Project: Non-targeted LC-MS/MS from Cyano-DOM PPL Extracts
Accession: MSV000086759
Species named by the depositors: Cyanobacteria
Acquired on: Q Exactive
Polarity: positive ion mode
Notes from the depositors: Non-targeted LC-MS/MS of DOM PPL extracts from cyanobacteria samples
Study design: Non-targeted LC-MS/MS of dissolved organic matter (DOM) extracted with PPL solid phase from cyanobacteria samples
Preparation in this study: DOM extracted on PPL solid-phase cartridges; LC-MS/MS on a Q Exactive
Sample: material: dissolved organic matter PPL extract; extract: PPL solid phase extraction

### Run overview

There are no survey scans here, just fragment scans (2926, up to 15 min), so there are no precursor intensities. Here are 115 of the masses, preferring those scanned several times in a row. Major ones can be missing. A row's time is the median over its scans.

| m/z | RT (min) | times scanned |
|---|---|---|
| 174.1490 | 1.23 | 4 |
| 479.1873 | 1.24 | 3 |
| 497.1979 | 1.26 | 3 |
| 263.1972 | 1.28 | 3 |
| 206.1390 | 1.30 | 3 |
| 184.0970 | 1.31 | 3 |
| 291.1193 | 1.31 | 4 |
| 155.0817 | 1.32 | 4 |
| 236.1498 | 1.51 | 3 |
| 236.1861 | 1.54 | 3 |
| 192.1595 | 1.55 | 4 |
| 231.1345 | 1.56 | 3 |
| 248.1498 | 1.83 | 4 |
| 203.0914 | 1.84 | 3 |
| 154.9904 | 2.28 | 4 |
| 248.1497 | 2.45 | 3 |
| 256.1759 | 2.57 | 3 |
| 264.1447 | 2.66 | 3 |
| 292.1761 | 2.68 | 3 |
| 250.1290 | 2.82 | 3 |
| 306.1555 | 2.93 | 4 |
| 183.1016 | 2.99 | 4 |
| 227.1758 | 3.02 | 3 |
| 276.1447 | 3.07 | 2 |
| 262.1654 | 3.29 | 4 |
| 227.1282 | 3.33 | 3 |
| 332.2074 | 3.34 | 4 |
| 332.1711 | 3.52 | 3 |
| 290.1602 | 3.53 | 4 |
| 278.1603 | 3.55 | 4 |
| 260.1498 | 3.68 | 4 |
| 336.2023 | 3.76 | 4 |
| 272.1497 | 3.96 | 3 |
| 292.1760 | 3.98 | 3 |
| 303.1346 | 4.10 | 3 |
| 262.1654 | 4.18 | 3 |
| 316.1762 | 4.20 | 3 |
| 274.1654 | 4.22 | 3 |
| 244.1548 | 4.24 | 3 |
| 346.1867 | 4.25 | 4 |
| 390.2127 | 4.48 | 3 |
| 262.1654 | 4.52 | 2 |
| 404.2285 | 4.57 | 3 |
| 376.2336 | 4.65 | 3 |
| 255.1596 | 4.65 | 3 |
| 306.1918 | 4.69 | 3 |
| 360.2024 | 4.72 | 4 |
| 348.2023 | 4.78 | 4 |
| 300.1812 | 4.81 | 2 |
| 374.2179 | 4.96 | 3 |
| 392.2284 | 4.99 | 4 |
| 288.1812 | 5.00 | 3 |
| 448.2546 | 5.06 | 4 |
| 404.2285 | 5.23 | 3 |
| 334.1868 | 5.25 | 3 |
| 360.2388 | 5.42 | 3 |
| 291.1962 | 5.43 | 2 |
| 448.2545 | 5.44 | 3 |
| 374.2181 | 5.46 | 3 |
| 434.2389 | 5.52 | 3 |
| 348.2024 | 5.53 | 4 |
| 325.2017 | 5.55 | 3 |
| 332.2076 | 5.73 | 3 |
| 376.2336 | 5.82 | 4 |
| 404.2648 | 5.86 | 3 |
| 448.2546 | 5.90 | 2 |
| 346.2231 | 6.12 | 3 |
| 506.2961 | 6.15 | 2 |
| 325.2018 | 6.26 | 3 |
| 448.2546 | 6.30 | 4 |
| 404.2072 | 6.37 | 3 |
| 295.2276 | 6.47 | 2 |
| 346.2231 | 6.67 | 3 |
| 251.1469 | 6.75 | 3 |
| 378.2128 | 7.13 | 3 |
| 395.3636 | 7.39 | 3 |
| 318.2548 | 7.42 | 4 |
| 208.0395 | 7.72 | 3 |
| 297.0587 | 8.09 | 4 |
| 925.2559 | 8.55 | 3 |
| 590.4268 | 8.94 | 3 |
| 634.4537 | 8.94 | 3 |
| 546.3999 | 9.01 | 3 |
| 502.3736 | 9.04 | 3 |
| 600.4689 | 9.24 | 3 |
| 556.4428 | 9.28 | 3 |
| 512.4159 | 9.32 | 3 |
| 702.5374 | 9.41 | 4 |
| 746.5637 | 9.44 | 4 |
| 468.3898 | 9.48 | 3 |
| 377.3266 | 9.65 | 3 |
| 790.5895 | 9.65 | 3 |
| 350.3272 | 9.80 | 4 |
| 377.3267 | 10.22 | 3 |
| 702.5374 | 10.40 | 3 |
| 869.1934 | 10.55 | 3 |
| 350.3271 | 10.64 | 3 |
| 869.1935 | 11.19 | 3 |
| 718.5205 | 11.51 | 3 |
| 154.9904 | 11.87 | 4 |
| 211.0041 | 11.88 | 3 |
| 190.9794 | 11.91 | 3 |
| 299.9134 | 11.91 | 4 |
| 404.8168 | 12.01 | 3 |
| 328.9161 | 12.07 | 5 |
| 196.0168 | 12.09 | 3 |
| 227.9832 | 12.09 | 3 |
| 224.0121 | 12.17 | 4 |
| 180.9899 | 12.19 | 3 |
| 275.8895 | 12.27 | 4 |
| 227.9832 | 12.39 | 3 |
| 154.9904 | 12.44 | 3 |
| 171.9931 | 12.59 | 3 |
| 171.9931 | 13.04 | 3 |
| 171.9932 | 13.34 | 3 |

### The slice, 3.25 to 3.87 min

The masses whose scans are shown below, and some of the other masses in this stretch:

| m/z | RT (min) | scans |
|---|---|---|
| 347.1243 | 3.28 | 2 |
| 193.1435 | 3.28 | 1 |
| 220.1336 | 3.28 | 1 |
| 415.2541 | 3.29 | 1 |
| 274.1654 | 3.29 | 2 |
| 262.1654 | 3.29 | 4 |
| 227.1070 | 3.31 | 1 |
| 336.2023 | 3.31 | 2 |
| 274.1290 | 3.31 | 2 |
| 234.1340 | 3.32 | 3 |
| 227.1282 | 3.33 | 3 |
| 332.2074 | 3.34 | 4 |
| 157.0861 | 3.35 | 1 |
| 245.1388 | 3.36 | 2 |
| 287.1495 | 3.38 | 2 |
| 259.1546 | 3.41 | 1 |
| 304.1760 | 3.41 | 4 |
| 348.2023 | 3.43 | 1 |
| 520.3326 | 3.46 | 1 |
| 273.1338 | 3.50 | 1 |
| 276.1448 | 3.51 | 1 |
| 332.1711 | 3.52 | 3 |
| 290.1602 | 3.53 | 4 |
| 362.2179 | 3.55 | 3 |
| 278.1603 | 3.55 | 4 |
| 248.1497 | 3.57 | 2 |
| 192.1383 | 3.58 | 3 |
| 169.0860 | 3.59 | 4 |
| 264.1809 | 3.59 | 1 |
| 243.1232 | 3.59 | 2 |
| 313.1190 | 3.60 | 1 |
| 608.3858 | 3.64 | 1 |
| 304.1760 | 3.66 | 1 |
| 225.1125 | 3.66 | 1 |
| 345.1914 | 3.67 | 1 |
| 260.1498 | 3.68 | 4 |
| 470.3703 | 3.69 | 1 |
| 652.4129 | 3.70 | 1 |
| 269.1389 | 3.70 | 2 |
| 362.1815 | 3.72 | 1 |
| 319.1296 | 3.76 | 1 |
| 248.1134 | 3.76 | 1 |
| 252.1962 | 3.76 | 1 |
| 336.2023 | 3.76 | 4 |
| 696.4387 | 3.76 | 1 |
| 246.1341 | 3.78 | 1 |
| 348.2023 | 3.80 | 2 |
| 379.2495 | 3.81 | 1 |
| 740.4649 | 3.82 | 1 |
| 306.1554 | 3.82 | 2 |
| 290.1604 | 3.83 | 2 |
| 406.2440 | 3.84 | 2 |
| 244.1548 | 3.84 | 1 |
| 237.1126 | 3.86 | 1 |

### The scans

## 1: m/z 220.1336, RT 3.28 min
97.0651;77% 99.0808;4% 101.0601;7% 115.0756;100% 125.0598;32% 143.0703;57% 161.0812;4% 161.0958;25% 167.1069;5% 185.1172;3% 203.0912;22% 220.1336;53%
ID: Composition C13H18NO2+; not identified further. Confidence 0.99.
Peak formulas, by exact mass: 220.1336 = C13H18NO2+ (precursor); 167.1069 = C10H15O2+ loss of C3H3N; 161.0958 = C11H13O+ loss of C2H5NO; 125.0598 = C7H9O2+ loss of C6H9N; 115.0756 = C6H11O2+; 101.0601 = C5H9O2+; 99.0808 = C6H11O+; 97.0651 = C6H9O+

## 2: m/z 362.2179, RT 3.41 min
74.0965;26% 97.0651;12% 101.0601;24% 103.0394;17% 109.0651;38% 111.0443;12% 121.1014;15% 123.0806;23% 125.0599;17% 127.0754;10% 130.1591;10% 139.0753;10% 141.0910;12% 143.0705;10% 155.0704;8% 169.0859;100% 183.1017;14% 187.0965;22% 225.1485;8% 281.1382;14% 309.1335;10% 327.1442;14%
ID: Composition C17H32NO7+; not identified further. Confidence 0.99.
Peak formulas, by exact mass: 281.1382 = C15H21O5+; 225.1485 = C13H21O3+; 187.0965 = C9H15O4+; 183.1017 = C10H15O3+; 169.0859 = C9H13O3+; 155.0704 = C8H11O3+; 143.0705 = C7H11O3+; 141.0910 = C8H13O2+; 139.0753 = C8H11O2+; 127.0754 = C7H11O2+; 125.0599 = C7H9O2+; 121.1014 = C9H13+; 111.0443 = C6H7O2+; 109.0651 = C7H9O+; 103.0394 = C4H7O3+; 101.0601 = C5H9O2+; 97.0651 = C6H9O+

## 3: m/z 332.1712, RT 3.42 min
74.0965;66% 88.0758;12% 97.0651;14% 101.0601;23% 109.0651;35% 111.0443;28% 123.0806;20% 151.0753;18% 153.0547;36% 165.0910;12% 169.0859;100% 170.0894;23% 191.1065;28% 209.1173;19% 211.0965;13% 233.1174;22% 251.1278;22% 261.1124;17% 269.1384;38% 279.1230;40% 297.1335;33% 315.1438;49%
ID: Composition C15H26NO7+; not identified further. Confidence 0.99.
Peak formulas, by exact mass: 315.1438 = C15H23O7+ loss of NH3; 297.1335 = C15H21O6+ loss of H2O + NH3; 279.1230 = C15H19O5+ loss of 2 H2O + NH3; 269.1384 = C14H21O5+ loss of CH5NO2; 261.1124 = C15H17O4+; 251.1278 = C14H19O4+; 233.1174 = C14H17O3+; 211.0965 = C11H15O4+; 209.1173 = C12H17O3+; 191.1065 = C12H15O2+; 169.0859 = C9H13O3+; 165.0910 = C10H13O2+; 153.0547 = C8H9O3+; 151.0753 = C9H11O2+; 111.0443 = C6H7O2+; 109.0651 = C7H9O+; 101.0601 = C5H9O2+; 97.0651 = C6H9O+

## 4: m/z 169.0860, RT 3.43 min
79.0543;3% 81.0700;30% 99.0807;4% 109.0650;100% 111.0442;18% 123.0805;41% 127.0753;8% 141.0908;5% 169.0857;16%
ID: Composition C9H13O3+; not identified further. Confidence 1.00.
Peak formulas, by exact mass: 169.0857 = C9H13O3+ (precursor); 141.0908 = C8H13O2+ loss of CO; 127.0753 = C7H11O2+ loss of C2H2O; 111.0442 = C6H7O2+ loss of C3H6O; 109.0650 = C7H9O+ loss of C2H4O2; 99.0807 = C6H11O+ loss of C3H2O2; 81.0700 = C6H9+ loss of C3H4O3

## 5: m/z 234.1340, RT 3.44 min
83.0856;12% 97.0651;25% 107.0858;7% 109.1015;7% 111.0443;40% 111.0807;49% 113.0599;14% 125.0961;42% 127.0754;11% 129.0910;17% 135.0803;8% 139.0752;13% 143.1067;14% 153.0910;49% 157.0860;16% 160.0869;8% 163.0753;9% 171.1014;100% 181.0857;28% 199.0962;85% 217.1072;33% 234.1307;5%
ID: Composition C10H20NO5+; not identified further. Confidence 1.00.
Peak formulas, by exact mass: 217.1072 = C10H17O5+ loss of NH3; 199.0962 = C10H15O4+ loss of H2O + NH3; 181.0857 = C10H13O3+ loss of 2 H2O + NH3; 171.1014 = C9H15O3+ loss of CH5NO2; 163.0753 = C10H11O2+; 157.0860 = C8H13O3+ loss of C2H7NO2; 153.0910 = C9H13O2+; 143.1067 = C8H15O2+ loss of C2H5NO3; 139.0752 = C8H11O2+; 135.0803 = C9H11O+; 129.0910 = C7H13O2+; 127.0754 = C7H11O2+; 125.0961 = C8H13O+; 113.0599 = C6H9O2+; 111.0807 = C7H11O+; 111.0443 = C6H7O2+; 109.1015 = C8H13+; 107.0858 = C8H11+; 97.0651 = C6H9O+; 83.0856 = C6H11+

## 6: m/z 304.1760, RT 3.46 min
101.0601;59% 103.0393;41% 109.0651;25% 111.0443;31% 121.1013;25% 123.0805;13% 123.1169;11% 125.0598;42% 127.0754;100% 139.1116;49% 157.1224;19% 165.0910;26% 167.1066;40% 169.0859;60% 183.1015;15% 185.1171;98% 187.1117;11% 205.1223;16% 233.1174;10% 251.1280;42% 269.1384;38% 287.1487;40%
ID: Composition C14H26NO6+; not identified further. Confidence 1.00.
Peak formulas, by exact mass: 287.1487 = C14H23O6+ loss of NH3; 269.1384 = C14H21O5+ loss of H2O + NH3; 251.1280 = C14H19O4+ loss of 2 H2O + NH3; 233.1174 = C14H17O3+; 205.1223 = C13H17O2+; 187.1117 = C13H15O+; 185.1171 = C10H17O3+; 183.1015 = C10H15O3+; 169.0859 = C9H13O3+; 167.1066 = C10H15O2+; 165.0910 = C10H13O2+; 157.1224 = C9H17O2+; 139.1116 = C9H15O+; 127.0754 = C7H11O2+; 125.0598 = C7H9O2+; 123.1169 = C9H15+; 121.1013 = C9H13+; 111.0443 = C6H7O2+; 109.0651 = C7H9O+; 103.0393 = C4H7O3+; 101.0601 = C5H9O2+

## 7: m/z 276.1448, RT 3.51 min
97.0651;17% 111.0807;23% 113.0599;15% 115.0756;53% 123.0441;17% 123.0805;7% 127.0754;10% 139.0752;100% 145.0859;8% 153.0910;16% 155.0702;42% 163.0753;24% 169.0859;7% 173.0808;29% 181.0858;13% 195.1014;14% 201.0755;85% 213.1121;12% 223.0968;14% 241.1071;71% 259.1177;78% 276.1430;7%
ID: Likely formula C12H18O6 ([M+NH4]+, ion C12H22NO6+). Confidence 0.99.
Peak formulas, by exact mass: 276.1430 = C12H22NO6+ (precursor); 259.1177 = C12H19O6+ loss of NH3; 241.1071 = C12H17O5+ loss of H2O + NH3; 223.0968 = C12H15O4+ loss of 2 H2O + NH3; 213.1121 = C11H17O4+ loss of CH5NO2; 201.0755 = C9H13O5+ loss of C3H9NO; 195.1014 = C11H15O3+; 181.0858 = C10H13O3+; 173.0808 = C8H13O4+; 169.0859 = C9H13O3+; 163.0753 = C10H11O2+; 155.0702 = C8H11O3+; 153.0910 = C9H13O2+; 145.0859 = C7H13O3+; 139.0752 = C8H11O2+; 127.0754 = C7H11O2+; 123.0441 = C7H7O2+; 115.0756 = C6H11O2+; 113.0599 = C6H9O2+; 111.0807 = C7H11O+; 97.0651 = C6H9O+

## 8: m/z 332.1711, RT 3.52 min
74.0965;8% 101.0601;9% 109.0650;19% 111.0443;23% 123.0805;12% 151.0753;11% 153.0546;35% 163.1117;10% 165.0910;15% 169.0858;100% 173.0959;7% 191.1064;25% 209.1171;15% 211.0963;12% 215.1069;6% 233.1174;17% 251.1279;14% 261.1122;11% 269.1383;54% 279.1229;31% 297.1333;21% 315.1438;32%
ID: Likely formula C15H22O7 ([M+NH4]+, ion C15H26NO7+). Confidence 0.99.
Peak formulas, by exact mass: 315.1438 = C15H23O7+ loss of NH3; 297.1333 = C15H21O6+ loss of H2O + NH3; 279.1229 = C15H19O5+ loss of 2 H2O + NH3; 269.1383 = C14H21O5+ loss of CH5NO2; 261.1122 = C15H17O4+; 251.1279 = C14H19O4+; 233.1174 = C14H17O3+; 215.1069 = C14H15O2+; 211.0963 = C11H15O4+; 209.1171 = C12H17O3+; 191.1064 = C12H15O2+; 173.0959 = C12H13O+; 169.0858 = C9H13O3+; 165.0910 = C10H13O2+; 163.1117 = C11H15O+; 153.0546 = C8H9O3+; 151.0753 = C9H11O2+; 111.0443 = C6H7O2+; 109.0650 = C7H9O+; 101.0601 = C5H9O2+

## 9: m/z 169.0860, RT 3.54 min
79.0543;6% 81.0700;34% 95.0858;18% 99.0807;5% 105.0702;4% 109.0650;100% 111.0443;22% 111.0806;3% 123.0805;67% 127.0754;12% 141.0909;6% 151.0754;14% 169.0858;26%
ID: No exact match. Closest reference: 3-hydroxy-4,6-nonadienoic acid, CCC=CC=CC(O)CC(=O)O ([M+H-H2O]+ 153.0910), shifted by +15.9949 (+O). That gives C9H13O3+. The formula is firmer than the structure.
Peak formulas, by exact mass: 169.0858 = C9H13O3+ (precursor); 151.0754 = C9H11O2+ loss of H2O; 127.0754 = C7H11O2+ loss of C2H2O; 111.0806 = C7H11O+ loss of C2H2O2; 111.0443 = C6H7O2+ loss of C3H6O; 109.0650 = C7H9O+ loss of C2H4O2; 105.0702 = C8H9+ loss of CH2O2 + H2O; 81.0700 = C6H9+ loss of C3H4O3; 79.0543 = C6H7+ loss of C3H6O3

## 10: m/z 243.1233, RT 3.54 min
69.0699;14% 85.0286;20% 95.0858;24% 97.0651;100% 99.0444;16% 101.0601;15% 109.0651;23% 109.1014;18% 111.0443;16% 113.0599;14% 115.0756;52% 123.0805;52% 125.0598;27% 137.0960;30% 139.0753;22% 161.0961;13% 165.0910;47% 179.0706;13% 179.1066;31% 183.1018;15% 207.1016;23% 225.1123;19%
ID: Composition C12H19O5+; not identified further. Confidence 0.99.
Peak formulas, by exact mass: 225.1123 = C12H17O4+ loss of H2O; 207.1016 = C12H15O3+ loss of 2 H2O; 183.1018 = C10H15O3+ loss of C2H4O2; 179.1066 = C11H15O2+ loss of CH2O2 + H2O; 179.0706 = C10H11O3+; 165.0910 = C10H13O2+ loss of C2H6O3; 161.0961 = C11H13O+; 139.0753 = C8H11O2+; 137.0960 = C9H13O+; 125.0598 = C7H9O2+; 115.0756 = C6H11O2+; 113.0599 = C6H9O2+; 111.0443 = C6H7O2+; 109.1014 = C8H13+; 109.0651 = C7H9O+; 101.0601 = C5H9O2+; 99.0444 = C5H7O2+; 97.0651 = C6H9O+; 95.0858 = C7H11+; 85.0286 = C4H5O2+; 69.0699 = C5H9+

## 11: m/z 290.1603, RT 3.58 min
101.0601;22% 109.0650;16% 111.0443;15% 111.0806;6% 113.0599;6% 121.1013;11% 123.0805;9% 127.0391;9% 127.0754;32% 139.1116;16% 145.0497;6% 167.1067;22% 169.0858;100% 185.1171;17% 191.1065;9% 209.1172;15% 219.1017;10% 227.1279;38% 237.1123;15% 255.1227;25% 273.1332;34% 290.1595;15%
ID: Likely formula C13H20O6 ([M+NH4]+, ion C13H24NO6+). Confidence 0.90.
Peak formulas, by exact mass: 290.1595 = C13H24NO6+ (precursor); 273.1332 = C13H21O6+ loss of NH3; 255.1227 = C13H19O5+ loss of H2O + NH3; 237.1123 = C13H17O4+ loss of 2 H2O + NH3; 227.1279 = C12H19O4+ loss of CH5NO2; 219.1017 = C13H15O3+; 209.1172 = C12H17O3+; 191.1065 = C12H15O2+; 185.1171 = C10H17O3+; 169.0858 = C9H13O3+; 167.1067 = C10H15O2+; 145.0497 = C6H9O4+; 139.1116 = C9H15O+; 127.0754 = C7H11O2+; 127.0391 = C6H7O3+; 121.1013 = C9H13+; 113.0599 = C6H9O2+; 111.0806 = C7H11O+; 111.0443 = C6H7O2+; 109.0650 = C7H9O+; 101.0601 = C5H9O2+
Possible structures for C13H20O6 [M+NH4]+ (probability): 6,8-dioxotridecanedioic acid, O=C(O)CCCCC(=O)CC(=O)CCCCC(=O)O 0.05; CCC1CC(=O)OC(C)CC(=O)OC(C)CC(=O)O1 0.03; CC(C)(CC(=O)CC(=O)CC(C)(C)C(=O)O)C(=O)O (in silico) 0.03; not listed 0.89

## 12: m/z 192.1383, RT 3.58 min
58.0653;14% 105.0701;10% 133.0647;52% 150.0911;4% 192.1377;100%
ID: Composition C12H18NO+; not identified further. Confidence 0.91.
Peak formulas, by exact mass: 192.1377 = C12H18NO+ (precursor); 150.0911 = C9H12NO+ loss of C3H6; 133.0647 = C9H9O+ loss of C3H9N; 105.0701 = C8H9+ loss of C4H9NO; 58.0653 = C3H8N+

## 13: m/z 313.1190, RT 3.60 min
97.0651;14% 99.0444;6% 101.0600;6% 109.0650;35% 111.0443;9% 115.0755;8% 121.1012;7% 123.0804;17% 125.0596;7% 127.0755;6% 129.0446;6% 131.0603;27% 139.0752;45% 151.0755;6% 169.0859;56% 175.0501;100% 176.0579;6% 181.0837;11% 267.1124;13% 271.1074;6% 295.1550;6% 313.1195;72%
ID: Likely formula C17H16N2O4 ([M+H]+, ion C17H17N2O4+). Confidence 0.81.
Peak formulas, by exact mass: 313.1195 = C17H17N2O4+ (precursor); 271.1074 = C15H15N2O3+ loss of C2H2O; 267.1124 = C16H15N2O2+ loss of CH2O2; 175.0501 = C9H7N2O2+; 169.0859 = C9H13O3+; 151.0755 = C9H11O2+; 139.0752 = C8H11O2+; 131.0603 = C8H7N2+; 129.0446 = C8H5N2+; 127.0755 = C7H11O2+; 125.0596 = C7H9O2+; 121.1012 = C9H13+; 115.0755 = C6H11O2+; 111.0443 = C6H7O2+; 109.0650 = C7H9O+; 101.0600 = C5H9O2+; 99.0444 = C5H7O2+; 97.0651 = C6H9O+

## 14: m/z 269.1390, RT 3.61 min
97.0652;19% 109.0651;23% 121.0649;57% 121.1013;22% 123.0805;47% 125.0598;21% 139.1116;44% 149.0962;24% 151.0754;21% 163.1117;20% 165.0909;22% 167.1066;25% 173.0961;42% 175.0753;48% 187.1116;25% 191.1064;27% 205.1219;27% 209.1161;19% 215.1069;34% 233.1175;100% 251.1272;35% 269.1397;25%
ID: Composition C14H21O5+; not identified further. Possibly formed in the source. Confidence 0.93.
Peak formulas, by exact mass: 269.1397 = C14H21O5+ (precursor); 251.1272 = C14H19O4+ loss of H2O; 233.1175 = C14H17O3+ loss of 2 H2O; 215.1069 = C14H15O2+ loss of 3 H2O; 205.1219 = C13H17O2+ loss of CH2O2 + H2O; 191.1064 = C12H15O2+ loss of C2H6O3; 187.1116 = C13H15O+; 175.0753 = C11H11O2+; 173.0961 = C12H13O+; 167.1066 = C10H15O2+; 165.0909 = C10H13O2+; 163.1117 = C11H15O+; 151.0754 = C9H11O2+; 149.0962 = C10H13O+; 139.1116 = C9H15O+; 125.0598 = C7H9O2+; 121.1013 = C9H13+; 121.0649 = C8H9O+; 109.0651 = C7H9O+; 97.0652 = C6H9O+

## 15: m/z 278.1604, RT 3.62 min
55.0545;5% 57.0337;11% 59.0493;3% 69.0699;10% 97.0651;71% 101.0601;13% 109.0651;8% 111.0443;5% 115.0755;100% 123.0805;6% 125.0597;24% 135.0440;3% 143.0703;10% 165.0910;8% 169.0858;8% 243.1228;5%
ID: Likely formula C12H20O6 ([M+NH4]+, ion C12H24NO6+). Confidence 0.92.
Peak formulas, by exact mass: 243.1228 = C12H19O5+ loss of H2O + NH3; 169.0858 = C9H13O3+; 165.0910 = C10H13O2+; 143.0703 = C7H11O3+; 125.0597 = C7H9O2+; 115.0755 = C6H11O2+; 111.0443 = C6H7O2+; 109.0651 = C7H9O+; 101.0601 = C5H9O2+; 97.0651 = C6H9O+; 69.0699 = C5H9+; 57.0337 = C3H5O+; 55.0545 = C4H7+

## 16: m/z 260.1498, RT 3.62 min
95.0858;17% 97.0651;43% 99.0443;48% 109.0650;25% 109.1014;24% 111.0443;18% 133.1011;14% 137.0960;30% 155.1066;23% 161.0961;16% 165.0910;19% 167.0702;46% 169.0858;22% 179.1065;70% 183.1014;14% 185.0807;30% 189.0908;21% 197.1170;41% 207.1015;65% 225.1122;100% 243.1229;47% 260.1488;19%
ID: Likely formula C12H18O5 ([M+NH4]+, ion C12H22NO5+). Confidence 0.99.
Peak formulas, by exact mass: 260.1488 = C12H22NO5+ (precursor); 243.1229 = C12H19O5+ loss of NH3; 225.1122 = C12H17O4+ loss of H2O + NH3; 207.1015 = C12H15O3+ loss of 2 H2O + NH3; 197.1170 = C11H17O3+ loss of CH5NO2; 189.0908 = C12H13O2+; 185.0807 = C9H13O4+ loss of C3H9NO; 183.1014 = C10H15O3+ loss of C2H7NO2; 179.1065 = C11H15O2+; 169.0858 = C9H13O3+ loss of C3H9NO2; 167.0702 = C9H11O3+; 165.0910 = C10H13O2+; 161.0961 = C11H13O+; 155.1066 = C9H15O2+; 137.0960 = C9H13O+; 133.1011 = C10H13+; 111.0443 = C6H7O2+; 109.1014 = C8H13+; 109.0650 = C7H9O+; 99.0443 = C5H7O2+; 97.0651 = C6H9O+; 95.0858 = C7H11+

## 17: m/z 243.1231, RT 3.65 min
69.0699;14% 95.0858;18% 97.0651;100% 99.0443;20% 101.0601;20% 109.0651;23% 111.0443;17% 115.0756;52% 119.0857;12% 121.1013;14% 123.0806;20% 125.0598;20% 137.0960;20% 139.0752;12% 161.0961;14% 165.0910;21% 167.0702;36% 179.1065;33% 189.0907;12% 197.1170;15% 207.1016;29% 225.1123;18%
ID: Elutes with scan 15, and together they fit one molecule, C12H20O6, as [M+NH4]+ there and [M+H-H2O]+ here. The ion is then C12H19O5+.
Peak formulas, by exact mass: 225.1123 = C12H17O4+ loss of H2O; 207.1016 = C12H15O3+ loss of 2 H2O; 197.1170 = C11H17O3+ loss of CH2O2; 189.0907 = C12H13O2+ loss of 3 H2O; 179.1065 = C11H15O2+ loss of CH2O2 + H2O; 167.0702 = C9H11O3+ loss of C3H8O2; 165.0910 = C10H13O2+ loss of C2H6O3; 161.0961 = C11H13O+; 139.0752 = C8H11O2+; 137.0960 = C9H13O+; 125.0598 = C7H9O2+; 121.1013 = C9H13+; 119.0857 = C9H11+; 115.0756 = C6H11O2+; 111.0443 = C6H7O2+; 109.0651 = C7H9O+; 101.0601 = C5H9O2+; 99.0443 = C5H7O2+; 97.0651 = C6H9O+; 95.0858 = C7H11+; 69.0699 = C5H9+

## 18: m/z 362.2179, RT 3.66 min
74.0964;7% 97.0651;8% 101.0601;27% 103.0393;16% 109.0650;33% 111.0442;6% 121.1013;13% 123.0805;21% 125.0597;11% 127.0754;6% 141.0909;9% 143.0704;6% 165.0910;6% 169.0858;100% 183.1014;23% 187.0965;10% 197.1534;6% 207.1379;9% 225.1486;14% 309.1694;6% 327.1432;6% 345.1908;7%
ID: Composition C17H32NO7+; not identified further. Confidence 0.99.
Peak formulas, by exact mass: 345.1908 = C17H29O7+ loss of NH3; 309.1694 = C17H25O5+ loss of 2 H2O + NH3; 225.1486 = C13H21O3+; 197.1534 = C12H21O2+; 187.0965 = C9H15O4+; 183.1014 = C10H15O3+; 169.0858 = C9H13O3+; 165.0910 = C10H13O2+; 143.0704 = C7H11O3+; 141.0909 = C8H13O2+; 127.0754 = C7H11O2+; 125.0597 = C7H9O2+; 121.1013 = C9H13+; 111.0442 = C6H7O2+; 109.0650 = C7H9O+; 103.0393 = C4H7O3+; 101.0601 = C5H9O2+; 97.0651 = C6H9O+

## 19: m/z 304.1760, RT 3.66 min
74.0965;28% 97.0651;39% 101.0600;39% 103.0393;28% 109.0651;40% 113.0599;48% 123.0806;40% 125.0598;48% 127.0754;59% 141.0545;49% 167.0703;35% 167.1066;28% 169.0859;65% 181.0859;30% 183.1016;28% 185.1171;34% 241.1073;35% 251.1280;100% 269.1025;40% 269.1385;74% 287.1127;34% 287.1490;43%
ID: Composition C14H26NO6+; not identified further. Confidence 1.00.
Peak formulas, by exact mass: 287.1490 = C14H23O6+ loss of NH3; 269.1385 = C14H21O5+ loss of H2O + NH3; 251.1280 = C14H19O4+ loss of 2 H2O + NH3; 241.1073 = C12H17O5+; 185.1171 = C10H17O3+; 183.1016 = C10H15O3+; 169.0859 = C9H13O3+; 167.1066 = C10H15O2+; 167.0703 = C9H11O3+; 141.0545 = C7H9O3+; 127.0754 = C7H11O2+; 125.0598 = C7H9O2+; 113.0599 = C6H9O2+; 109.0651 = C7H9O+; 103.0393 = C4H7O3+; 101.0600 = C5H9O2+; 97.0651 = C6H9O+

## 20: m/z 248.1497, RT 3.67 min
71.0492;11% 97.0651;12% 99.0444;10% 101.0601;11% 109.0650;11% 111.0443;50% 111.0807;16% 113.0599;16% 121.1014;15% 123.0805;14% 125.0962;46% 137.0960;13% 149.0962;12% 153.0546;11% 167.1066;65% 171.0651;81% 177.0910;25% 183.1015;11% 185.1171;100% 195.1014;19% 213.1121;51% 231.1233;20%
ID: Likely formula C11H18O5 ([M+NH4]+, ion C11H22NO5+). Confidence 0.97.
Peak formulas, by exact mass: 231.1233 = C11H19O5+ loss of NH3; 213.1121 = C11H17O4+ loss of H2O + NH3; 195.1014 = C11H15O3+ loss of 2 H2O + NH3; 185.1171 = C10H17O3+ loss of CH5NO2; 183.1015 = C10H15O3+; 177.0910 = C11H13O2+; 171.0651 = C8H11O4+; 167.1066 = C10H15O2+; 153.0546 = C8H9O3+; 149.0962 = C10H13O+; 137.0960 = C9H13O+; 125.0962 = C8H13O+; 121.1014 = C9H13+; 113.0599 = C6H9O2+; 111.0807 = C7H11O+; 111.0443 = C6H7O2+; 109.0650 = C7H9O+; 101.0601 = C5H9O2+; 99.0444 = C5H7O2+; 97.0651 = C6H9O+; 71.0492 = C4H7O+

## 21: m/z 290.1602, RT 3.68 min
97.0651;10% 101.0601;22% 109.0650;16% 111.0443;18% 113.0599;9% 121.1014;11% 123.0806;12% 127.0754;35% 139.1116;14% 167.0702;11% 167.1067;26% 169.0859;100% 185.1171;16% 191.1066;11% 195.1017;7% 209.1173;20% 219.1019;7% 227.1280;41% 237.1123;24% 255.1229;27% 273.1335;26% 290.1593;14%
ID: Likely formula C13H20O6 ([M+NH4]+, ion C13H24NO6+). Confidence 0.97.
Peak formulas, by exact mass: 290.1593 = C13H24NO6+ (precursor); 273.1335 = C13H21O6+ loss of NH3; 255.1229 = C13H19O5+ loss of H2O + NH3; 237.1123 = C13H17O4+ loss of 2 H2O + NH3; 227.1280 = C12H19O4+ loss of CH5NO2; 219.1019 = C13H15O3+; 209.1173 = C12H17O3+; 195.1017 = C11H15O3+; 191.1066 = C12H15O2+; 185.1171 = C10H17O3+; 169.0859 = C9H13O3+; 167.1067 = C10H15O2+; 139.1116 = C9H15O+; 127.0754 = C7H11O2+; 121.1014 = C9H13+; 113.0599 = C6H9O2+; 111.0443 = C6H7O2+; 109.0650 = C7H9O+; 101.0601 = C5H9O2+; 97.0651 = C6H9O+

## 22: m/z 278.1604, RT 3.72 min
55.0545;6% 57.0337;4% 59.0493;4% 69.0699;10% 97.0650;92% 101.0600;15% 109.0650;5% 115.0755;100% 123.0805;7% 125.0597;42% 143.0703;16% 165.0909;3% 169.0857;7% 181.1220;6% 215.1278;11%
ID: Likely formula C12H20O6 ([M+NH4]+, ion C12H24NO6+). Confidence 0.92.
Peak formulas, by exact mass: 215.1278 = C11H19O4+ loss of CH5NO2; 181.1220 = C11H17O2+; 169.0857 = C9H13O3+; 143.0703 = C7H11O3+; 125.0597 = C7H9O2+; 115.0755 = C6H11O2+; 109.0650 = C7H9O+; 101.0600 = C5H9O2+; 97.0650 = C6H9O+; 69.0699 = C5H9+; 55.0545 = C4H7+

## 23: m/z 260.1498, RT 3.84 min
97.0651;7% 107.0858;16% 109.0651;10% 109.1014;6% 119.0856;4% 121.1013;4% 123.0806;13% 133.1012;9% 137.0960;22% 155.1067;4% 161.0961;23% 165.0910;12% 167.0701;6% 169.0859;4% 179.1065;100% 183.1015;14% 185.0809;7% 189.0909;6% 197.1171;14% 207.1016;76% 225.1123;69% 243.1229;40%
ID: Likely formula C12H18O5 ([M+NH4]+, ion C12H22NO5+). Confidence 0.93.
Peak formulas, by exact mass: 243.1229 = C12H19O5+ loss of NH3; 225.1123 = C12H17O4+ loss of H2O + NH3; 207.1016 = C12H15O3+ loss of 2 H2O + NH3; 197.1171 = C11H17O3+ loss of CH5NO2; 189.0909 = C12H13O2+; 185.0809 = C9H13O4+ loss of C3H9NO; 183.1015 = C10H15O3+ loss of C2H7NO2; 179.1065 = C11H15O2+; 169.0859 = C9H13O3+ loss of C3H9NO2; 167.0701 = C9H11O3+; 165.0910 = C10H13O2+; 161.0961 = C11H13O+; 137.0960 = C9H13O+; 133.1012 = C10H13+; 121.1013 = C9H13+; 119.0856 = C9H11+; 109.1014 = C8H13+; 109.0651 = C7H9O+; 107.0858 = C8H11+; 97.0651 = C6H9O+

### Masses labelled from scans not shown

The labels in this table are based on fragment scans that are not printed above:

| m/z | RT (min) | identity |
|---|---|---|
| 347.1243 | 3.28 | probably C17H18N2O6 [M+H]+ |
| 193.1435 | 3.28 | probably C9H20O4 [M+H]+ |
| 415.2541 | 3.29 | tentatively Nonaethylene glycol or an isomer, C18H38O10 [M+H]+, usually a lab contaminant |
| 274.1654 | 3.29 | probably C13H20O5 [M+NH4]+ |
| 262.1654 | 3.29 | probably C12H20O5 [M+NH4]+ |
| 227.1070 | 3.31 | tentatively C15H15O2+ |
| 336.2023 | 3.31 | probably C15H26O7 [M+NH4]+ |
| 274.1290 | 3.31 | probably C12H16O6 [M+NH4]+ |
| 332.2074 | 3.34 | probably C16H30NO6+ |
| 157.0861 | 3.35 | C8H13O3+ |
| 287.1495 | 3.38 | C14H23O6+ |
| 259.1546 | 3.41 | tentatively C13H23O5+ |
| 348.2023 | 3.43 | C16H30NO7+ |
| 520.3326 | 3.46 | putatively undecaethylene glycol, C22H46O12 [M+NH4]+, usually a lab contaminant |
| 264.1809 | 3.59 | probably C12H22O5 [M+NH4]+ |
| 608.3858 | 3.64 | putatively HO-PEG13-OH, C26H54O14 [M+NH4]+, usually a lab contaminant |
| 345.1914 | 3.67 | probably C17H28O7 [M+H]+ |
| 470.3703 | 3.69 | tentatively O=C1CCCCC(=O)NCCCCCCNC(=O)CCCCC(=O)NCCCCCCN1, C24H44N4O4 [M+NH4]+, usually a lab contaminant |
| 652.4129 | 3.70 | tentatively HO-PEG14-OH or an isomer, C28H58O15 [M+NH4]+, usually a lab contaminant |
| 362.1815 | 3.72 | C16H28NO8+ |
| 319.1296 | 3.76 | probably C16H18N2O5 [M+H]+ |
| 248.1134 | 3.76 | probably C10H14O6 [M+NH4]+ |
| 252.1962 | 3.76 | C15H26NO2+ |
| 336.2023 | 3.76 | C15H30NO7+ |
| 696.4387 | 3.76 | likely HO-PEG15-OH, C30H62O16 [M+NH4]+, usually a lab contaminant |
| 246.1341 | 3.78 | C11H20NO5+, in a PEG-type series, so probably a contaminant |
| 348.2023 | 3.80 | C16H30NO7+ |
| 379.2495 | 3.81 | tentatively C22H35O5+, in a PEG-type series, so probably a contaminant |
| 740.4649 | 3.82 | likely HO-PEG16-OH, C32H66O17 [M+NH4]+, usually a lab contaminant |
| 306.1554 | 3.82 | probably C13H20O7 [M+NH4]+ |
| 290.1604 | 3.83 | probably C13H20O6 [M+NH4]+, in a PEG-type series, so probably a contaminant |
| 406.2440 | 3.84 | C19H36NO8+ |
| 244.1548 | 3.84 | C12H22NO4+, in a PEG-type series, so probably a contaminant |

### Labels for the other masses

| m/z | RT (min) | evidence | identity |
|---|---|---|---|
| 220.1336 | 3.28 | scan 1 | C13H18NO2+ |
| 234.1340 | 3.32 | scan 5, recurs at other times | C10H20NO5+ (perhaps background, or a peak's tail) |
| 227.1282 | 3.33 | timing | probably [M+H-H2O]+ of the molecule that gives 262.1654 (C12H20O5) |
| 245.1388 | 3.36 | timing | probably [M+H]+ of the molecule that gives 262.1654 (C12H20O5) |
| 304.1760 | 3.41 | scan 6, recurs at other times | C14H26NO6+ (perhaps background, or a peak's tail) |
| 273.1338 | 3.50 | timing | probably [M+H]+ of the molecule that gives 290.1602 (C13H20O6), in a PEG-type series, so probably a contaminant |
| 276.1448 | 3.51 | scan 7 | probably C12H18O6 [M+NH4]+ |
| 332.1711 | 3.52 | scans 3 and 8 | probably C15H22O7 [M+NH4]+ |
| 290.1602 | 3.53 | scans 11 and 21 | probably C13H20O6 [M+NH4]+, in a PEG-type series, so probably a contaminant |
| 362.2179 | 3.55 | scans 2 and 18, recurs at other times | C17H32NO7+ (perhaps background, or a peak's tail) |
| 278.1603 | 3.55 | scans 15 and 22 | probably C12H20O6 [M+NH4]+ |
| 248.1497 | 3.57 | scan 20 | probably C11H18O5 [M+NH4]+ |
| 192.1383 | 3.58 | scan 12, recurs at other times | C12H18NO+ (perhaps background, or a peak's tail) |
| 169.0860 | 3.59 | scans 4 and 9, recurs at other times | C9H13O3+ (perhaps background, or a peak's tail) |
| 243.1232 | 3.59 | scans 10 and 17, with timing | probably [M+H-H2O]+ of the molecule that gives 278.1603 (C12H20O6) |
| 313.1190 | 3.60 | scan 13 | probably C17H16N2O4 [M+H]+ |
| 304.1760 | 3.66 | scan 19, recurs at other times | C14H26NO6+ (perhaps background, or a peak's tail) |
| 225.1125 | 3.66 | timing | probably [M+H-H2O]+ of the molecule that gives 260.1498 (C12H18O5) |
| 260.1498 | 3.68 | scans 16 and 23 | probably C12H18O5 [M+NH4]+ |
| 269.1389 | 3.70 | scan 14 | probably C14H21O5+ |
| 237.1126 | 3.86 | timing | probably [M+H-2H2O]+ of the molecule that gives 290.1604 (C13H20O6), in a PEG-type series, so probably a contaminant |

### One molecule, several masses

- At 3.29 min, 3 masses probably come from one molecule, C12H20O5: 262.1654 [M+NH4]+, 245.1388 [M+H]+ and 227.1282 [M+H-H2O]+.
- At 3.53 min, 2 masses probably come from one molecule, C13H20O6, in a PEG-type series, so probably a contaminant: 290.1602 [M+NH4]+ and 273.1338 [M+H]+.
- At 3.55 min, 2 masses probably come from one molecule, C12H20O6: 278.1603 [M+NH4]+ and 243.1232 [M+H-H2O]+.
- At 3.68 min, 2 masses probably come from one molecule, C12H18O5: 260.1498 [M+NH4]+ and 225.1125 [M+H-H2O]+.
- At 3.83 min, 2 masses probably come from one molecule, C13H20O6, in a PEG-type series, so probably a contaminant: 290.1604 [M+NH4]+ and 237.1126 [M+H-2H2O]+.